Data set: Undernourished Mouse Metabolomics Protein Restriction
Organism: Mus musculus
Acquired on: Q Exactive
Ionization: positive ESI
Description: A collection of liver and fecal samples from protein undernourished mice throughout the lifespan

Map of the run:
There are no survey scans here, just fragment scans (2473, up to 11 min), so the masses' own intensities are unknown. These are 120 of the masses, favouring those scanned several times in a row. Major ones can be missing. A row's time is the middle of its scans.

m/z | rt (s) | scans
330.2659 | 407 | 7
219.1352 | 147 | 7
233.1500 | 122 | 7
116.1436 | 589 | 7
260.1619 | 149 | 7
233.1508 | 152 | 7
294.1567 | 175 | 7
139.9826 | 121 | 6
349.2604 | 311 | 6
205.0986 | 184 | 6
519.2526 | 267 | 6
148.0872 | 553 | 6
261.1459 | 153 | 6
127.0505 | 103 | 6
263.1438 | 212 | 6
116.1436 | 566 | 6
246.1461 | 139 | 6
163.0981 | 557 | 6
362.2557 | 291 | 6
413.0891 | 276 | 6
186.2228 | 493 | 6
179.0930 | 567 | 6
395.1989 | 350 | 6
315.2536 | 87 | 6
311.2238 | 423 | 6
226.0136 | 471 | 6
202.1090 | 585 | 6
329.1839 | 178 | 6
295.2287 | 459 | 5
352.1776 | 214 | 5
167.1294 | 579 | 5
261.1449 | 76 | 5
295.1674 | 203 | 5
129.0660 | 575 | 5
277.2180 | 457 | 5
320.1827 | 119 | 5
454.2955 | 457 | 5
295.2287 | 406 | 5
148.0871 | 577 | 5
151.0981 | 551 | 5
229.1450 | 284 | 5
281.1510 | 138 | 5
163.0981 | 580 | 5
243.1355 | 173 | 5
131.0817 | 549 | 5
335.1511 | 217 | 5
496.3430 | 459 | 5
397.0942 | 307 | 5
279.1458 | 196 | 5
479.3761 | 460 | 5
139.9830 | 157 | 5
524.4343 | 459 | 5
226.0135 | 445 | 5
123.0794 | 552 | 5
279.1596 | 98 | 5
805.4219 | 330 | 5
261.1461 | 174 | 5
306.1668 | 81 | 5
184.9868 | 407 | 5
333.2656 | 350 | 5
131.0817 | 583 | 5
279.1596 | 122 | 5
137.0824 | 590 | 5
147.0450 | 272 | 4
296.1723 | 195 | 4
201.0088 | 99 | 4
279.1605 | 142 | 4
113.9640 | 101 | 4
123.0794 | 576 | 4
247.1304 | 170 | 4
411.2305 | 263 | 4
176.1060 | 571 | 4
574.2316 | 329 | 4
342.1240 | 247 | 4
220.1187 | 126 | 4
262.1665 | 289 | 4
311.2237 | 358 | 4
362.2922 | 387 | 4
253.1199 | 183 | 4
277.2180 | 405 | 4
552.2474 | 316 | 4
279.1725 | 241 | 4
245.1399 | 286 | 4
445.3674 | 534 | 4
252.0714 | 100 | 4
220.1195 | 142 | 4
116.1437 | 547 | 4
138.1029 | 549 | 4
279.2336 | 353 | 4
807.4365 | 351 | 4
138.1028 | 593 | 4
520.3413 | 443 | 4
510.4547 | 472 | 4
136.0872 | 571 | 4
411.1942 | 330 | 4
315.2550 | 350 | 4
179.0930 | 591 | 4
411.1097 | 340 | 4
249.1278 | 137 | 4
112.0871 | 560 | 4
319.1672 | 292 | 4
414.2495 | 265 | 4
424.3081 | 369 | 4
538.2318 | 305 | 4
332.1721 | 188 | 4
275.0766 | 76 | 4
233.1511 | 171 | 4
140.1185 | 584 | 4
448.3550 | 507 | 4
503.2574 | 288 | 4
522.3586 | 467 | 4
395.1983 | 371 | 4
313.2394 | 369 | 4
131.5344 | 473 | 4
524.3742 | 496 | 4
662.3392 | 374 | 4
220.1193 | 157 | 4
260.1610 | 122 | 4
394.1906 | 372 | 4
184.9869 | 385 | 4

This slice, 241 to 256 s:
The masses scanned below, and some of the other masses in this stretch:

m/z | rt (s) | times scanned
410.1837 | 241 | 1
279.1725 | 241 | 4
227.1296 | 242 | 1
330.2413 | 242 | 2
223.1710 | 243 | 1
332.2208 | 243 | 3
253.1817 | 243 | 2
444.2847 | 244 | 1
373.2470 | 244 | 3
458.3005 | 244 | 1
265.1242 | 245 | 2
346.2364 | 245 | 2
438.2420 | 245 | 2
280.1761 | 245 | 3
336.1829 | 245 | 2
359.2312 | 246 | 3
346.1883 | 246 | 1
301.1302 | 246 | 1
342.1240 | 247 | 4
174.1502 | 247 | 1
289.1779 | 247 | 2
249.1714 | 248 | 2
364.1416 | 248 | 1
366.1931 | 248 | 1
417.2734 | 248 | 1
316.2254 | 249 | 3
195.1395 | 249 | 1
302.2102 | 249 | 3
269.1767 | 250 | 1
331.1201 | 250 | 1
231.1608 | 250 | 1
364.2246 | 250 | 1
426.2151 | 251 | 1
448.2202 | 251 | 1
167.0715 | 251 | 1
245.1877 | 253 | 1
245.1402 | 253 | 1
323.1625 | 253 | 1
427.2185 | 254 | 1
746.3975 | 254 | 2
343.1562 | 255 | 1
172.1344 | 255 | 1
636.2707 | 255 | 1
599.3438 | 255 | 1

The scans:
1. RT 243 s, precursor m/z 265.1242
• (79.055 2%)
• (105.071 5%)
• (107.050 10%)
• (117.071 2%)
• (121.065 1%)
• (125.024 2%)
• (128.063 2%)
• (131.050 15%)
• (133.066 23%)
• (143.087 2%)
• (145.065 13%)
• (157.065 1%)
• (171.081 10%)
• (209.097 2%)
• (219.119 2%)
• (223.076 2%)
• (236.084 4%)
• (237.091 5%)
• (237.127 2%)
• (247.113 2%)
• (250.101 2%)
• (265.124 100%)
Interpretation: The ion is C18H17O2+.
Peak assignments:
  m/z 79.055 C6H7+
  m/z 105.071 C8H9+
  m/z 107.050 C7H7O+
  m/z 117.071 C9H9+
  m/z 121.065 C8H9O+
  m/z 131.050 C9H7O+
  m/z 133.066 C9H9O+
  m/z 143.087 C11H11+
  m/z 145.065 C10H9O+
  m/z 157.065 C11H9O+
  m/z 171.081 C12H11O+ (C6H6O lost)
  m/z 209.097 C15H13O+ (C3H4O lost)
  m/z 219.119 C17H15+ (CH2O2 lost)
  m/z 223.076 C15H11O2+ (C3H6 lost)
  m/z 236.084 C16H12O2+•
  m/z 237.091 C16H13O2+ (C2H4 lost)
  m/z 247.113 C18H15O+ (H2O lost)
  m/z 265.124 C18H17O2+ precursor

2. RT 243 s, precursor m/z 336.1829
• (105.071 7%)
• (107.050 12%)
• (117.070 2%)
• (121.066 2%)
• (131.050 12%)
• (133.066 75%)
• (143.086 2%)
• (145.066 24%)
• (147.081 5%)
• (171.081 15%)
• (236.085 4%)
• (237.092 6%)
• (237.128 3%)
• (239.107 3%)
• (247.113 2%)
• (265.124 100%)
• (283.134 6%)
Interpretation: The ion is C18H26NO5+.
Peak assignments:
  m/z 105.071 C8H9+
  m/z 107.050 C7H7O+
  m/z 131.050 C9H7O+
  m/z 133.066 C9H9O+
  m/z 145.066 C10H9O+
  m/z 147.081 C10H11O+
  m/z 171.081 C12H11O+
  m/z 237.092 C16H13O2+
  m/z 265.124 C18H17O2+
  m/z 283.134 C18H19O3+ (2 H2O + NH3 lost)

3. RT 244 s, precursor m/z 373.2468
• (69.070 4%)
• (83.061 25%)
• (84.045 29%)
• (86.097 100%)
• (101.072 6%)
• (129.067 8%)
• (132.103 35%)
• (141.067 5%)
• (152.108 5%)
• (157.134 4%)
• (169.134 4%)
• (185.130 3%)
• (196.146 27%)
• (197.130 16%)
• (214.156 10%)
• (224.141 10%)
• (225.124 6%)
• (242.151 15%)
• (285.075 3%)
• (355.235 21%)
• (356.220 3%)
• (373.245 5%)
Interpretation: Likely formula C17H32N4O5 ([M+H]+, ion C17H33N4O5+).
Candidates for C17H32N4O5 [M+H]+, with the chance of each:
  Gln-Ile-Leu, CCC(C)C(NC(=O)C(N)CCC(N)=O)C(=O)NC(CC(C)C)C(=O)O: 8%
  Gln-Leu-Ile, CCC(C)C(NC(=O)C(CC(C)C)NC(=O)C(N)CCC(N)=O)C(=O)O: 5%
  Gln-Leu-Leu, CC(C)CC(NC(=O)C(CC(C)C)NC(=O)C(N)CCC(N)=O)C(=O)O: 5%
  not listed: 82%
Peak assignments:
  m/z 83.061 C4H7N2+
  m/z 84.045 C4H6NO+
  m/z 86.097 C5H12N+
  m/z 101.072 C4H9N2O+
  m/z 129.067 C5H9N2O2+
  m/z 132.103 C6H14NO2+
  m/z 141.067 C6H9N2O2+
  m/z 152.108 C9H14NO+
  m/z 169.134 C9H17N2O+
  m/z 196.146 C10H18N3O+
  m/z 197.130 C10H17N2O2+
  m/z 214.156 C10H20N3O2+
  m/z 224.141 C11H18N3O2+
  m/z 225.124 C11H17N2O3+
  m/z 242.151 C11H20N3O3+
  m/z 355.235 C17H31N4O4+ (H2O lost)
  m/z 373.245 C17H33N4O5+ precursor

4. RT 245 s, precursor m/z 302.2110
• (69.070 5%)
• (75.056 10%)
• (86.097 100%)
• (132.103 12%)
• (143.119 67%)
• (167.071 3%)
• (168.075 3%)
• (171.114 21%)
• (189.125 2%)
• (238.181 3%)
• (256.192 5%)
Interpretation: Likely formula C14H27N3O4 ([M+H]+, ion C14H28N3O4+).
Candidates for C14H27N3O4 [M+H]+, with the chance of each:
  Gly-Ile-Ile, CCC(C)C(NC(=O)C(NC(=O)CN)C(C)CC)C(=O)O: 17%
  Gly-Leu-Ile, CCC(C)C(NC(=O)C(CC(C)C)NC(=O)CN)C(=O)O: 5%
  Gly-Ile-Leu, CCC(C)C(NC(=O)CN)C(=O)NC(CC(C)C)C(=O)O: 4%
  not listed: 74%
Peak assignments:
  m/z 69.070 C5H9+
  m/z 75.056 C2H7N2O+
  m/z 86.097 C5H12N+
  m/z 132.103 C6H14NO2+
  m/z 143.119 C7H15N2O+
  m/z 171.114 C8H15N2O2+

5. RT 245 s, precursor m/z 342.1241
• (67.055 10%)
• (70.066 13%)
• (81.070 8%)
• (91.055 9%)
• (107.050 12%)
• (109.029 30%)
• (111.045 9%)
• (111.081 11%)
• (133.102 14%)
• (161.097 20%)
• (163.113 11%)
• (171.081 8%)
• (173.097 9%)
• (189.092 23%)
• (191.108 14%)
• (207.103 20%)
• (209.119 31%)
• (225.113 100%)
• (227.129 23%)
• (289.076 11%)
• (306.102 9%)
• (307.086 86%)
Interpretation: Tentative composition C12H24NO8S+.

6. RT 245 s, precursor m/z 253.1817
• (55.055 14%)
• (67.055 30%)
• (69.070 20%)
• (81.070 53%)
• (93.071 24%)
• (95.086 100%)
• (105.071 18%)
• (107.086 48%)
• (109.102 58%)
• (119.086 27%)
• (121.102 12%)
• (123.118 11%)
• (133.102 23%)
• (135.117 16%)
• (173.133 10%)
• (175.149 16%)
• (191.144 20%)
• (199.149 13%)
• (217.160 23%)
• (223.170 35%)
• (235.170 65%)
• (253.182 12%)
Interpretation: Likely formula C15H24O3 ([M+H]+, ion C15H25O3+).
Peak assignments:
  m/z 55.055 C4H7+
  m/z 67.055 C5H7+
  m/z 69.070 C5H9+
  m/z 81.070 C6H9+
  m/z 93.071 C7H9+
  m/z 95.086 C7H11+
  m/z 105.071 C8H9+
  m/z 107.086 C8H11+
  m/z 109.102 C8H13+
  m/z 119.086 C9H11+
  m/z 121.102 C9H13+
  m/z 123.118 C9H15+
  m/z 133.102 C10H13+
  m/z 135.117 C10H15+
  m/z 173.133 C13H17+
  m/z 175.149 C13H19+ (C2H6O3 lost)
  m/z 191.144 C13H19O+ (C2H6O2 lost)
  m/z 199.149 C15H19+ (3 H2O lost)
  m/z 217.160 C15H21O+ (2 H2O lost)
  m/z 223.170 C14H23O2+ (CH2O lost)
  m/z 235.170 C15H23O2+ (H2O lost)
  m/z 253.182 C15H25O3+ precursor

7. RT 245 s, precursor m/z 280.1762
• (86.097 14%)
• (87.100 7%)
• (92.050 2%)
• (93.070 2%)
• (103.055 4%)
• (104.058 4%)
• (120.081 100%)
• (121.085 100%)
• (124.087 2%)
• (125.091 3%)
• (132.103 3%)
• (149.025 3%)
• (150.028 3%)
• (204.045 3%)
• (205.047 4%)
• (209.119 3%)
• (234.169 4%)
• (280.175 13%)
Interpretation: [M+H]+ of C15H22N2O3; a weak lead is H-Ile-Phe, CCC(C)C(N)C(=O)NC(Cc1ccccc1)C(=O)O or something close to it. What was isolated is the M+1 isotope of that ion.

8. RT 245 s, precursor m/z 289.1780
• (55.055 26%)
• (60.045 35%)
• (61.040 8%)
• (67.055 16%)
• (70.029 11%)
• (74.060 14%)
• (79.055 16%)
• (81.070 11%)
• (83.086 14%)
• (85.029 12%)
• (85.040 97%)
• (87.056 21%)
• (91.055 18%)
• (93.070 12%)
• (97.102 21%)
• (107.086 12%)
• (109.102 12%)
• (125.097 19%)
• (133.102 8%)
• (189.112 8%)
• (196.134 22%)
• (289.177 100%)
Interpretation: Low-mass fragments fit 133.102 C10H13+, 125.097 C8H13O+, 109.102 C8H13+, 107.086 C8H11+, 97.102 C7H13+, 93.070 C7H9+, 91.055 C7H7+, 87.056 C3H7N2O+, 85.040 C3H5N2O+, 85.029 C4H5O2+, 83.086 C6H11+, 81.070 C6H9+, 79.055 C6H7+, 74.060 C3H8NO+, 70.029 C3H4NO+, 67.055 C5H7+, 60.045 C2H6NO+, 55.055 C4H7+. Often a marker: 91.055 (benzyl or tropylium); isomers are possible. Tentative formulas, best first: C13H25N2O5+, score 0.49.

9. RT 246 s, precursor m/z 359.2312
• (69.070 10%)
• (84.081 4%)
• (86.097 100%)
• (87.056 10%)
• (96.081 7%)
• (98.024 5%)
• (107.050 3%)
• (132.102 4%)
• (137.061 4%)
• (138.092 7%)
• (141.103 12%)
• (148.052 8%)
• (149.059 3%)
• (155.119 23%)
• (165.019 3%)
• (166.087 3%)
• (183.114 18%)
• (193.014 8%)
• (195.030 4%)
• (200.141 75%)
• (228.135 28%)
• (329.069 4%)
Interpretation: [M+H]+ of C16H30N4O5; a weak lead is Asn-Leu-Ile, CCC(C)C(NC(=O)C(CC(C)C)NC(=O)C(N)CC(N)=O)C(=O)O or something close to it. Likely class: Polypeptides.
Peak assignments:
  m/z 69.070 C5H9+
  m/z 84.081 C5H10N+
  m/z 86.097 C5H12N+
  m/z 87.056 C3H7N2O+
  m/z 96.081 C6H10N+
  m/z 98.024 C4H4NO2+
  m/z 132.102 C6H14NO2+
  m/z 137.061 C8H9O2+
  m/z 138.092 C8H12NO+
  m/z 141.103 C7H13N2O+
  m/z 155.119 C8H15N2O+
  m/z 183.114 C9H15N2O2+
  m/z 193.014 C9H5O5+
  m/z 200.141 C9H18N3O2+
  m/z 228.135 C10H18N3O3+

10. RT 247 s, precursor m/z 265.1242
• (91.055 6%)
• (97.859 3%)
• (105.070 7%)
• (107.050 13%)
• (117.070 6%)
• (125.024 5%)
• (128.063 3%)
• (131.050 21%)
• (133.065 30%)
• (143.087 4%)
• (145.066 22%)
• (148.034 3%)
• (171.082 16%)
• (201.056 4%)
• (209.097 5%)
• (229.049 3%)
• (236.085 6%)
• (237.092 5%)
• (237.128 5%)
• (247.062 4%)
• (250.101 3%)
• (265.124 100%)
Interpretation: The ion is C18H17O2+.
Peak assignments:
  m/z 91.055 C7H7+
  m/z 105.070 C8H9+
  m/z 107.050 C7H7O+
  m/z 117.070 C9H9+
  m/z 131.050 C9H7O+
  m/z 133.065 C9H9O+
  m/z 143.087 C11H11+
  m/z 145.066 C10H9O+
  m/z 171.082 C12H11O+ (C6H6O lost)
  m/z 209.097 C15H13O+ (C3H4O lost)
  m/z 236.085 C16H12O2+•
  m/z 237.092 C16H13O2+ (C2H4 lost)
  m/z 237.128 C17H17O+ (CO lost)
  m/z 265.124 C18H17O2+ precursor

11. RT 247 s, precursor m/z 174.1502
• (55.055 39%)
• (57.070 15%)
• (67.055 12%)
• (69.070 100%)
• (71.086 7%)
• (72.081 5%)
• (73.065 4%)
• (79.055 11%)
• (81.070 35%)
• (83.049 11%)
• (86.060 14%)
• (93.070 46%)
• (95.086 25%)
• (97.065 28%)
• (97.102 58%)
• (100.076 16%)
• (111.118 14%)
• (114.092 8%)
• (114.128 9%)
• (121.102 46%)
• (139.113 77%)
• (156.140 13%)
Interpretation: The ion is C9H20NO2+.
Peak assignments:
  m/z 55.055 C4H7+
  m/z 57.070 C4H9+
  m/z 67.055 C5H7+
  m/z 69.070 C5H9+
  m/z 71.086 C5H11+
  m/z 72.081 C4H10N+
  m/z 73.065 C4H9O+
  m/z 79.055 C6H7+
  m/z 81.070 C6H9+
  m/z 83.049 C5H7O+
  m/z 86.060 C4H8NO+ (C5H12O lost)
  m/z 93.070 C7H9+
  m/z 95.086 C7H11+
  m/z 97.065 C6H9O+
  m/z 97.102 C7H13+ (C2H7NO2 lost)
  m/z 100.076 C5H10NO+ (C4H10O lost)
  m/z 111.118 C8H15+ (CH5NO2 lost)
  m/z 114.092 C6H12NO+ (C3H8O lost)
  m/z 114.128 C7H16N+ (C2H4O2 lost)
  m/z 121.102 C9H13+ (2 H2O + NH3 lost)
  m/z 139.113 C9H15O+ (H2O + NH3 lost)
  m/z 156.140 C9H18NO+ (H2O lost)

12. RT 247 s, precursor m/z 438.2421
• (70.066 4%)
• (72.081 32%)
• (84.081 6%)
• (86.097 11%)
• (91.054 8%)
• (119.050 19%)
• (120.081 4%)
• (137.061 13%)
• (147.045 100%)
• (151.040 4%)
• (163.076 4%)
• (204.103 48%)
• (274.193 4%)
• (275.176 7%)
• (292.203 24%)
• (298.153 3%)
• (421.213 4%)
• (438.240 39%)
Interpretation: [M+H]+ of C25H31N3O4; best candidate, uncertain: Dicoumaroyl Spermidine, O=C(C=Cc1ccc(O)cc1)NCCCCNCCCNC(=O)C=Cc1ccc(O)cc1.
Candidates for C25H31N3O4 [M+H]+, with the chance of each:
  Dicoumaroyl Spermidine, O=C(C=Cc1ccc(O)cc1)NCCCCNCCCNC(=O)C=Cc1ccc(O)cc1: 52%
  O=C1CC(c2ccc(O)cc2)NCCCN(C(=O)C=Cc2ccc(O)cc2)CCCCN1: 9%
  O=C1CC(c2ccc(O)cc2)NCCCCN(C(=O)C=Cc2ccc(O)cc2)CCCN1 (in silico): 3%
  not listed: 36%
Peak assignments:
  m/z 72.081 C4H10N+
  m/z 84.081 C5H10N+
  m/z 86.097 C5H12N+
  m/z 91.054 C7H7+
  m/z 119.050 C8H7O+
  m/z 120.081 C8H10N+
  m/z 137.061 C8H9O2+
  m/z 147.045 C9H7O2+
  m/z 151.040 C8H7O3+
  m/z 163.076 C10H11O2+
  m/z 204.103 C12H14NO2+
  m/z 274.193 C16H24N3O+
  m/z 275.176 C16H23N2O2+
  m/z 292.203 C16H26N3O2+
  m/z 438.240 C25H32N3O4+ precursor

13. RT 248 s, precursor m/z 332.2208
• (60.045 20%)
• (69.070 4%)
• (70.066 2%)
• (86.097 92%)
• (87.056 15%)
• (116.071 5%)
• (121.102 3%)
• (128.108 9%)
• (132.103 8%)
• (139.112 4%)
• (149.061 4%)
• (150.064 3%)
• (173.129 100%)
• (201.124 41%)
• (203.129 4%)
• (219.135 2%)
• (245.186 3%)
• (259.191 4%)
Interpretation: Likely formula C15H29N3O5 ([M+H]+, ion C15H30N3O5+). Likely class: Carboxylic acids and derivatives.
Candidates for C15H29N3O5 [M+H]+, with the chance of each:
  Ser-Ile-Ile, CCC(C)C(NC(=O)C(NC(=O)C(N)CO)C(C)CC)C(=O)O: 16%
  Ser-Ile-Leu, CCC(C)C(NC(=O)C(N)CO)C(=O)NC(CC(C)C)C(=O)O: 10%
  Ser-Leu-Leu, CC(C)CC(NC(=O)C(CC(C)C)NC(=O)C(N)CO)C(=O)O: 4%
  Ser-Leu-Ile, CCC(C)C(NC(=O)C(CC(C)C)NC(=O)C(N)CO)C(=O)O: 4%
  not listed: 66%
Peak assignments:
  m/z 60.045 C2H6NO+
  m/z 69.070 C5H9+
  m/z 86.097 C5H12N+
  m/z 87.056 C3H7N2O+
  m/z 116.071 C5H10NO2+
  m/z 128.108 C7H14NO+
  m/z 132.103 C6H14NO2+
  m/z 173.129 C8H17N2O2+
  m/z 201.124 C9H17N2O3+
  m/z 259.191 C14H27O4+ (CH3N3O lost)

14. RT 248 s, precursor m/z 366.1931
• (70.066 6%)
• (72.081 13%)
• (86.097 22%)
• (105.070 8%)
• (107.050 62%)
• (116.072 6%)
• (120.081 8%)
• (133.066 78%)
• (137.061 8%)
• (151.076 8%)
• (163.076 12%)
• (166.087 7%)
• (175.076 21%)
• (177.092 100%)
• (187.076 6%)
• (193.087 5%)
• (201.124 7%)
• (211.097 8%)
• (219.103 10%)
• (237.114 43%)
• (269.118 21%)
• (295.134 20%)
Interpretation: The ion is C19H28NO6+.
Peak assignments:
  m/z 105.070 C8H9+
  m/z 107.050 C7H7O+
  m/z 133.066 C9H9O+
  m/z 137.061 C8H9O2+
  m/z 151.076 C9H11O2+
  m/z 163.076 C10H11O2+
  m/z 166.087 C9H12NO2+
  m/z 175.076 C11H11O2+
  m/z 177.092 C11H13O2+
  m/z 187.076 C12H11O2+
  m/z 193.087 C11H13O3+
  m/z 211.097 C11H15O4+
  m/z 219.103 C13H15O3+
  m/z 237.114 C13H17O4+
  m/z 269.118 C17H17O3+
  m/z 295.134 C19H19O3+

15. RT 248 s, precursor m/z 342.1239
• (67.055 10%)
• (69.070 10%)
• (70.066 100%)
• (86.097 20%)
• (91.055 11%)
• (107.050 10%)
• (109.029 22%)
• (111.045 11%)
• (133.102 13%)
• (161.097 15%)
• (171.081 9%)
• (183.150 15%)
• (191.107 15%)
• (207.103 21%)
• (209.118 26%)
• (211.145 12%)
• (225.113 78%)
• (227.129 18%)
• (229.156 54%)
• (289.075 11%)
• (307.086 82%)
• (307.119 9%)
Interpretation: Tentative composition C12H24NO8S+.
Peak assignments:
  m/z 67.055 C5H7+
  m/z 69.070 C5H9+
  m/z 91.055 C7H7+
  m/z 107.050 C7H7O+
  m/z 109.029 C6H5O2+
  m/z 111.045 C6H7O2+
  m/z 133.102 C10H13+
  m/z 161.097 C11H13O+
  m/z 171.081 C12H11O+
  m/z 289.075 C12H17O6S+ (2 H2O + NH3 lost)
  m/z 307.086 C12H19O7S+ (H2O + NH3 lost)

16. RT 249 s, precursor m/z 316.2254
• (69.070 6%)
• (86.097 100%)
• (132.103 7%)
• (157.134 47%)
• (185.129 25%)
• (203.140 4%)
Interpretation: Likely formula C15H29N3O4 ([M+H]+, ion C15H30N3O4+).
Candidates for C15H29N3O4 [M+H]+, with the chance of each:
  Ala-Ile-Ile, CCC(C)C(NC(=O)C(NC(=O)C(C)N)C(C)CC)C(=O)O: 8%
  Ala-Ile-Leu, CCC(C)C(NC(=O)C(C)N)C(=O)NC(CC(C)C)C(=O)O: 6%
  Ala-Leu-Ile, CCC(C)C(NC(=O)C(CC(C)C)NC(=O)C(C)N)C(=O)O: 5%
  Ala-Leu-Leu, CC(C)CC(NC(=O)C(CC(C)C)NC(=O)C(C)N)C(=O)O: 3%
  not listed: 78%
Peak assignments:
  m/z 69.070 C5H9+
  m/z 86.097 C5H12N+
  m/z 132.103 C6H14NO2+
  m/z 157.134 C8H17N2O+
  m/z 185.129 C9H17N2O2+

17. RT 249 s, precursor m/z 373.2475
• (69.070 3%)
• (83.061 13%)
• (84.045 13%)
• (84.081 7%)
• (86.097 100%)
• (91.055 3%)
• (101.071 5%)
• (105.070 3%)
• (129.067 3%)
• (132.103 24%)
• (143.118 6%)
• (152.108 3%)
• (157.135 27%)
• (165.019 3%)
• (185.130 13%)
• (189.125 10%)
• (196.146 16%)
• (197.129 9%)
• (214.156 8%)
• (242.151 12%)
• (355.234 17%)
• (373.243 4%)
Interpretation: Likely formula C17H32N4O5 ([M+H]+, ion C17H33N4O5+).
Peak assignments:
  m/z 83.061 C4H7N2+
  m/z 84.045 C4H6NO+
  m/z 84.081 C5H10N+
  m/z 86.097 C5H12N+
  m/z 101.071 C4H9N2O+
  m/z 132.103 C6H14NO2+
  m/z 143.118 C7H15N2O+
  m/z 157.135 C8H17N2O+
  m/z 185.130 C9H17N2O2+
  m/z 189.125 C8H17N2O3+
  m/z 196.146 C10H18N3O+
  m/z 197.129 C10H17N2O2+
  m/z 214.156 C10H20N3O2+
  m/z 242.151 C11H20N3O3+
  m/z 355.234 C17H31N4O4+ (H2O lost)
  m/z 373.243 C17H33N4O5+ precursor

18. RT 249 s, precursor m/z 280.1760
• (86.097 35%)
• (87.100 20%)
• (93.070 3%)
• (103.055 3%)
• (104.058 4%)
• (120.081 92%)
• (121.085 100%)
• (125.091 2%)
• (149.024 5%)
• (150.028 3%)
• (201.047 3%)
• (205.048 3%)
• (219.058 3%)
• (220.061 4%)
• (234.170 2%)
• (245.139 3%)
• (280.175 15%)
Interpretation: Tentative composition C15H23N2O3+. What was isolated is the M+1 isotope of that ion.

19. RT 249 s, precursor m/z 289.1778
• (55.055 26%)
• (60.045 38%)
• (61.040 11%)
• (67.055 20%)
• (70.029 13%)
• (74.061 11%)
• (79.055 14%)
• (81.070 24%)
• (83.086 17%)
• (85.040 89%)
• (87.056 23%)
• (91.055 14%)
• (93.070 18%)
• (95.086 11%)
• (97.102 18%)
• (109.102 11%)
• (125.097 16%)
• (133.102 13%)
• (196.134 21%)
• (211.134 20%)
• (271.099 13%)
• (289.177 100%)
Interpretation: Tentative formulas, best first: C13H25N2O5+, score 0.68. The first would be C13H24N2O5 as [M+H]+. Under C13H25N2O5+: peaks explained: 211.134 C12H19O3+, 196.134 C11H18NO2+, 133.102 C10H13+, 125.097 C8H13O+, 109.102 C8H13+, 97.102 C7H13+, 95.086 C7H11+, 93.070 C7H9+, 91.055 C7H7+, 87.056 C3H7N2O+, 85.040 C3H5N2O+, 83.086 C6H11+, 81.070 C6H9+, 79.055 C6H7+, 74.061 C3H8NO+, 70.029 C3H4NO+, 67.055 C5H7+, 60.045 C2H6NO+, 55.055 C4H7+.

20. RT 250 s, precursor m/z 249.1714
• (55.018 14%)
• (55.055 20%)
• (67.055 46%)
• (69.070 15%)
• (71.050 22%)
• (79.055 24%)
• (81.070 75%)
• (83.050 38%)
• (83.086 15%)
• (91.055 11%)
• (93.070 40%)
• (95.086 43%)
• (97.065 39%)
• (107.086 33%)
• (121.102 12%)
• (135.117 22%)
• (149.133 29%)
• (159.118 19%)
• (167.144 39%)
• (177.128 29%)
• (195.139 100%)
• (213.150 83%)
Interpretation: Likely formula C12H24O5 ([M+H]+, ion C12H25O5+).
Candidates for C12H24O5 [M+H]+, with the chance of each:
  O=C(O)CCCCCCCCC(O)C(O)CO (in silico): 9%
  O=C(O)CCCCCCCC(O)C(O)CCO (in silico): 3%
  not listed: 88%
Peak assignments:
  m/z 55.018 C3H3O+
  m/z 55.055 C4H7+
  m/z 67.055 C5H7+
  m/z 69.070 C5H9+
  m/z 71.050 C4H7O+
  m/z 79.055 C6H7+
  m/z 81.070 C6H9+
  m/z 83.050 C5H7O+
  m/z 83.086 C6H11+
  m/z 91.055 C7H7+
  m/z 93.070 C7H9+
  m/z 95.086 C7H11+
  m/z 97.065 C6H9O+
  m/z 107.086 C8H11+
  m/z 121.102 C9H13+
  m/z 135.117 C10H15+
  m/z 149.133 C11H17+
  m/z 159.118 C12H15+
  m/z 167.144 C11H19O+
  m/z 177.128 C12H17O+
  m/z 195.139 C12H19O2+ (3 H2O lost)
  m/z 213.150 C12H21O3+ (2 H2O lost)

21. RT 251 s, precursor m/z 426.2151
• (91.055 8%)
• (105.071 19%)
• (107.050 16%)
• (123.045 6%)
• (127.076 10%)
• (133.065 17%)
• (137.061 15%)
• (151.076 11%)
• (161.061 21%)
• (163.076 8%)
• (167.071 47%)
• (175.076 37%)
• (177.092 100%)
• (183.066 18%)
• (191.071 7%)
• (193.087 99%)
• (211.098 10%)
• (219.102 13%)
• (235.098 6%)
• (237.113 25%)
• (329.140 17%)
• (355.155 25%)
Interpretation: Likely formula C21H28O8 ([M+NH4]+, ion C21H32NO8+).
Peak assignments:
  m/z 91.055 C7H7+
  m/z 105.071 C8H9+
  m/z 107.050 C7H7O+
  m/z 123.045 C7H7O2+
  m/z 127.076 C7H11O2+
  m/z 133.065 C9H9O+
  m/z 137.061 C8H9O2+
  m/z 151.076 C9H11O2+
  m/z 161.061 C10H9O2+
  m/z 163.076 C10H11O2+
  m/z 167.071 C9H11O3+
  m/z 175.076 C11H11O2+
  m/z 177.092 C11H13O2+
  m/z 183.066 C9H11O4+
  m/z 191.071 C11H11O3+
  m/z 193.087 C11H13O3+
  m/z 211.098 C11H15O4+
  m/z 219.102 C13H15O3+
  m/z 235.098 C13H15O4+
  m/z 237.113 C13H17O4+
  m/z 329.140 C19H21O5+
  m/z 355.155 C21H23O5+

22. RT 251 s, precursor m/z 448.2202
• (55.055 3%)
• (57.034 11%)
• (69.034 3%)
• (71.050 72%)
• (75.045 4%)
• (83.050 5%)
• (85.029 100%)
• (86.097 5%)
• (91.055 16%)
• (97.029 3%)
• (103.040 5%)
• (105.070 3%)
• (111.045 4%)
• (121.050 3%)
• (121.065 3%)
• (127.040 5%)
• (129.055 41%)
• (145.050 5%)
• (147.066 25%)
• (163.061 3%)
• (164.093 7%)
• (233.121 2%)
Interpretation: The ion is C20H34NO10+.
Peak assignments:
  m/z 57.034 C3H5O+
  m/z 71.050 C4H7O+
  m/z 83.050 C5H7O+
  m/z 85.029 C4H5O2+
  m/z 91.055 C7H7+
  m/z 103.040 C4H7O3+
  m/z 111.045 C6H7O2+
  m/z 127.040 C6H7O3+
  m/z 129.055 C6H9O3+
  m/z 145.050 C6H9O4+
  m/z 147.066 C6H11O4+
  m/z 164.093 C6H14NO4+

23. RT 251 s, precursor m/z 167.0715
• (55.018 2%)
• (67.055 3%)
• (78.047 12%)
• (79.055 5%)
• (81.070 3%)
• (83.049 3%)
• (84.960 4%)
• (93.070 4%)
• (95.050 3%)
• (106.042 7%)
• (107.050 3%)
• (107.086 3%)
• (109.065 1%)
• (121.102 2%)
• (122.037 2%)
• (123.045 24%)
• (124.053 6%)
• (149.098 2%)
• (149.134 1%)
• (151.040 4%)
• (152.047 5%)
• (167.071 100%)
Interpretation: The ion is C9H11O3+.
Peak assignments:
  m/z 55.018 C3H3O+
  m/z 67.055 C5H7+
  m/z 78.047 C6H6+•
  m/z 79.055 C6H7+ (C3H4O3 lost)
  m/z 81.070 C6H9+ (C3H2O3 lost)
  m/z 83.049 C5H7O+ (C4H4O2 lost)
  m/z 93.070 C7H9+ (C2H2O3 lost)
  m/z 95.050 C6H7O+ (C3H4O2 lost)
  m/z 106.042 C7H6O+•
  m/z 107.050 C7H7O+ (C2H4O2 lost)
  m/z 109.065 C7H9O+ (C2H2O2 lost)
  m/z 123.045 C7H7O2+ (C2H4O lost)
  m/z 124.053 C7H8O2+•
  m/z 151.040 C8H7O3+ (CH4 lost)
  m/z 152.047 C8H8O3+•
  m/z 167.071 C9H11O3+ precursor

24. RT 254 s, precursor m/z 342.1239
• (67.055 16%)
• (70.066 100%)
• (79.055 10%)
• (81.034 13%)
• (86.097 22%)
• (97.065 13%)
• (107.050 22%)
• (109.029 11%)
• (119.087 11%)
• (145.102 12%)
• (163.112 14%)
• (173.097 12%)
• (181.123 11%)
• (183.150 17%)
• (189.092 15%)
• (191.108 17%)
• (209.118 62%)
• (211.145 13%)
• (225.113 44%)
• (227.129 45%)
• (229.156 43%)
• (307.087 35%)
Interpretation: Tentative composition C12H24NO8S+.
Peak assignments:
  m/z 67.055 C5H7+
  m/z 79.055 C6H7+
  m/z 81.034 C5H5O+
  m/z 97.065 C6H9O+
  m/z 107.050 C7H7O+
  m/z 109.029 C6H5O2+
  m/z 119.087 C9H11+
  m/z 145.102 C11H13+
  m/z 163.112 C11H15O+
  m/z 173.097 C12H13O+
  m/z 181.123 C11H17O2+
  m/z 307.087 C12H19O7S+ (H2O + NH3 lost)

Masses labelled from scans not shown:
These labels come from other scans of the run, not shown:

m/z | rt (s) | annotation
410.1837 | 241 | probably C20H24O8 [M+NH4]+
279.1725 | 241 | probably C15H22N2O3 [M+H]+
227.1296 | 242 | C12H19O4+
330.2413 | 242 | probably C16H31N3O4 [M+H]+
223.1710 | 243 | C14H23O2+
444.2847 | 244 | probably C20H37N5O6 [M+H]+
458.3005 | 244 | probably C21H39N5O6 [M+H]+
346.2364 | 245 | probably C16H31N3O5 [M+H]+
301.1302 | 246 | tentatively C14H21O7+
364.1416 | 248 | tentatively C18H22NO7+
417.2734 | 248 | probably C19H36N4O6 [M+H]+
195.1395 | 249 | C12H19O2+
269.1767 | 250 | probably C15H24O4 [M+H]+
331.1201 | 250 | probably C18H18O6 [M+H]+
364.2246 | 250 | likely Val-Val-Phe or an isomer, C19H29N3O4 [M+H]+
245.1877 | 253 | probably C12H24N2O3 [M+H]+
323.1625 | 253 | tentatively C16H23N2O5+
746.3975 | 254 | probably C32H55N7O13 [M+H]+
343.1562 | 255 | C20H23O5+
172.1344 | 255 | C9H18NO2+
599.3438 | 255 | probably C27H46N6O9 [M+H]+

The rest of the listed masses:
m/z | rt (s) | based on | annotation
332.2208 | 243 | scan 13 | probably C15H29N3O5 [M+H]+
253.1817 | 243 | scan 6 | probably C15H24O3 [M+H]+
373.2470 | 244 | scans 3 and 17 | probably C17H32N4O5 [M+H]+
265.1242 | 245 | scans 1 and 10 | C18H17O2+
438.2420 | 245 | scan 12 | tentatively Dicoumaroyl Spermidine, C25H31N3O4 [M+H]+
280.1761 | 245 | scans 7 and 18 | perhaps an isotope peak of C15H23N2O3+
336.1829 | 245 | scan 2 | C18H26NO5+
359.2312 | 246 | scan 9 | tentatively Asn-Leu-Ile or an isomer, C16H30N4O5 [M+H]+
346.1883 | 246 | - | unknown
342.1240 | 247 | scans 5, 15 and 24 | tentatively C12H24NO8S+
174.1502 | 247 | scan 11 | C9H20NO2+
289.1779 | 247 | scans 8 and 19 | unknown
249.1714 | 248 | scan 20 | probably C12H24O5 [M+H]+
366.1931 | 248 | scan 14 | C19H28NO6+
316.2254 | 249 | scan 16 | probably C15H29N3O4 [M+H]+
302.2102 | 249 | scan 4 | probably C14H27N3O4 [M+H]+
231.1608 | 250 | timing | probably [M+H-H2O]+ of the molecule that gives 249.1714 (C12H24O5)
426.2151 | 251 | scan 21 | probably C21H28O8 [M+NH4]+
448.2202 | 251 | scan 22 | C20H34NO10+
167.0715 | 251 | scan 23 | C9H11O3+
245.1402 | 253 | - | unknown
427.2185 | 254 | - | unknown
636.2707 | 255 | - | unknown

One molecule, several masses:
- At 248 s, 2 masses probably come from one molecule, C12H24O5: 249.1714 [M+H]+ and 231.1608 [M+H-H2O]+.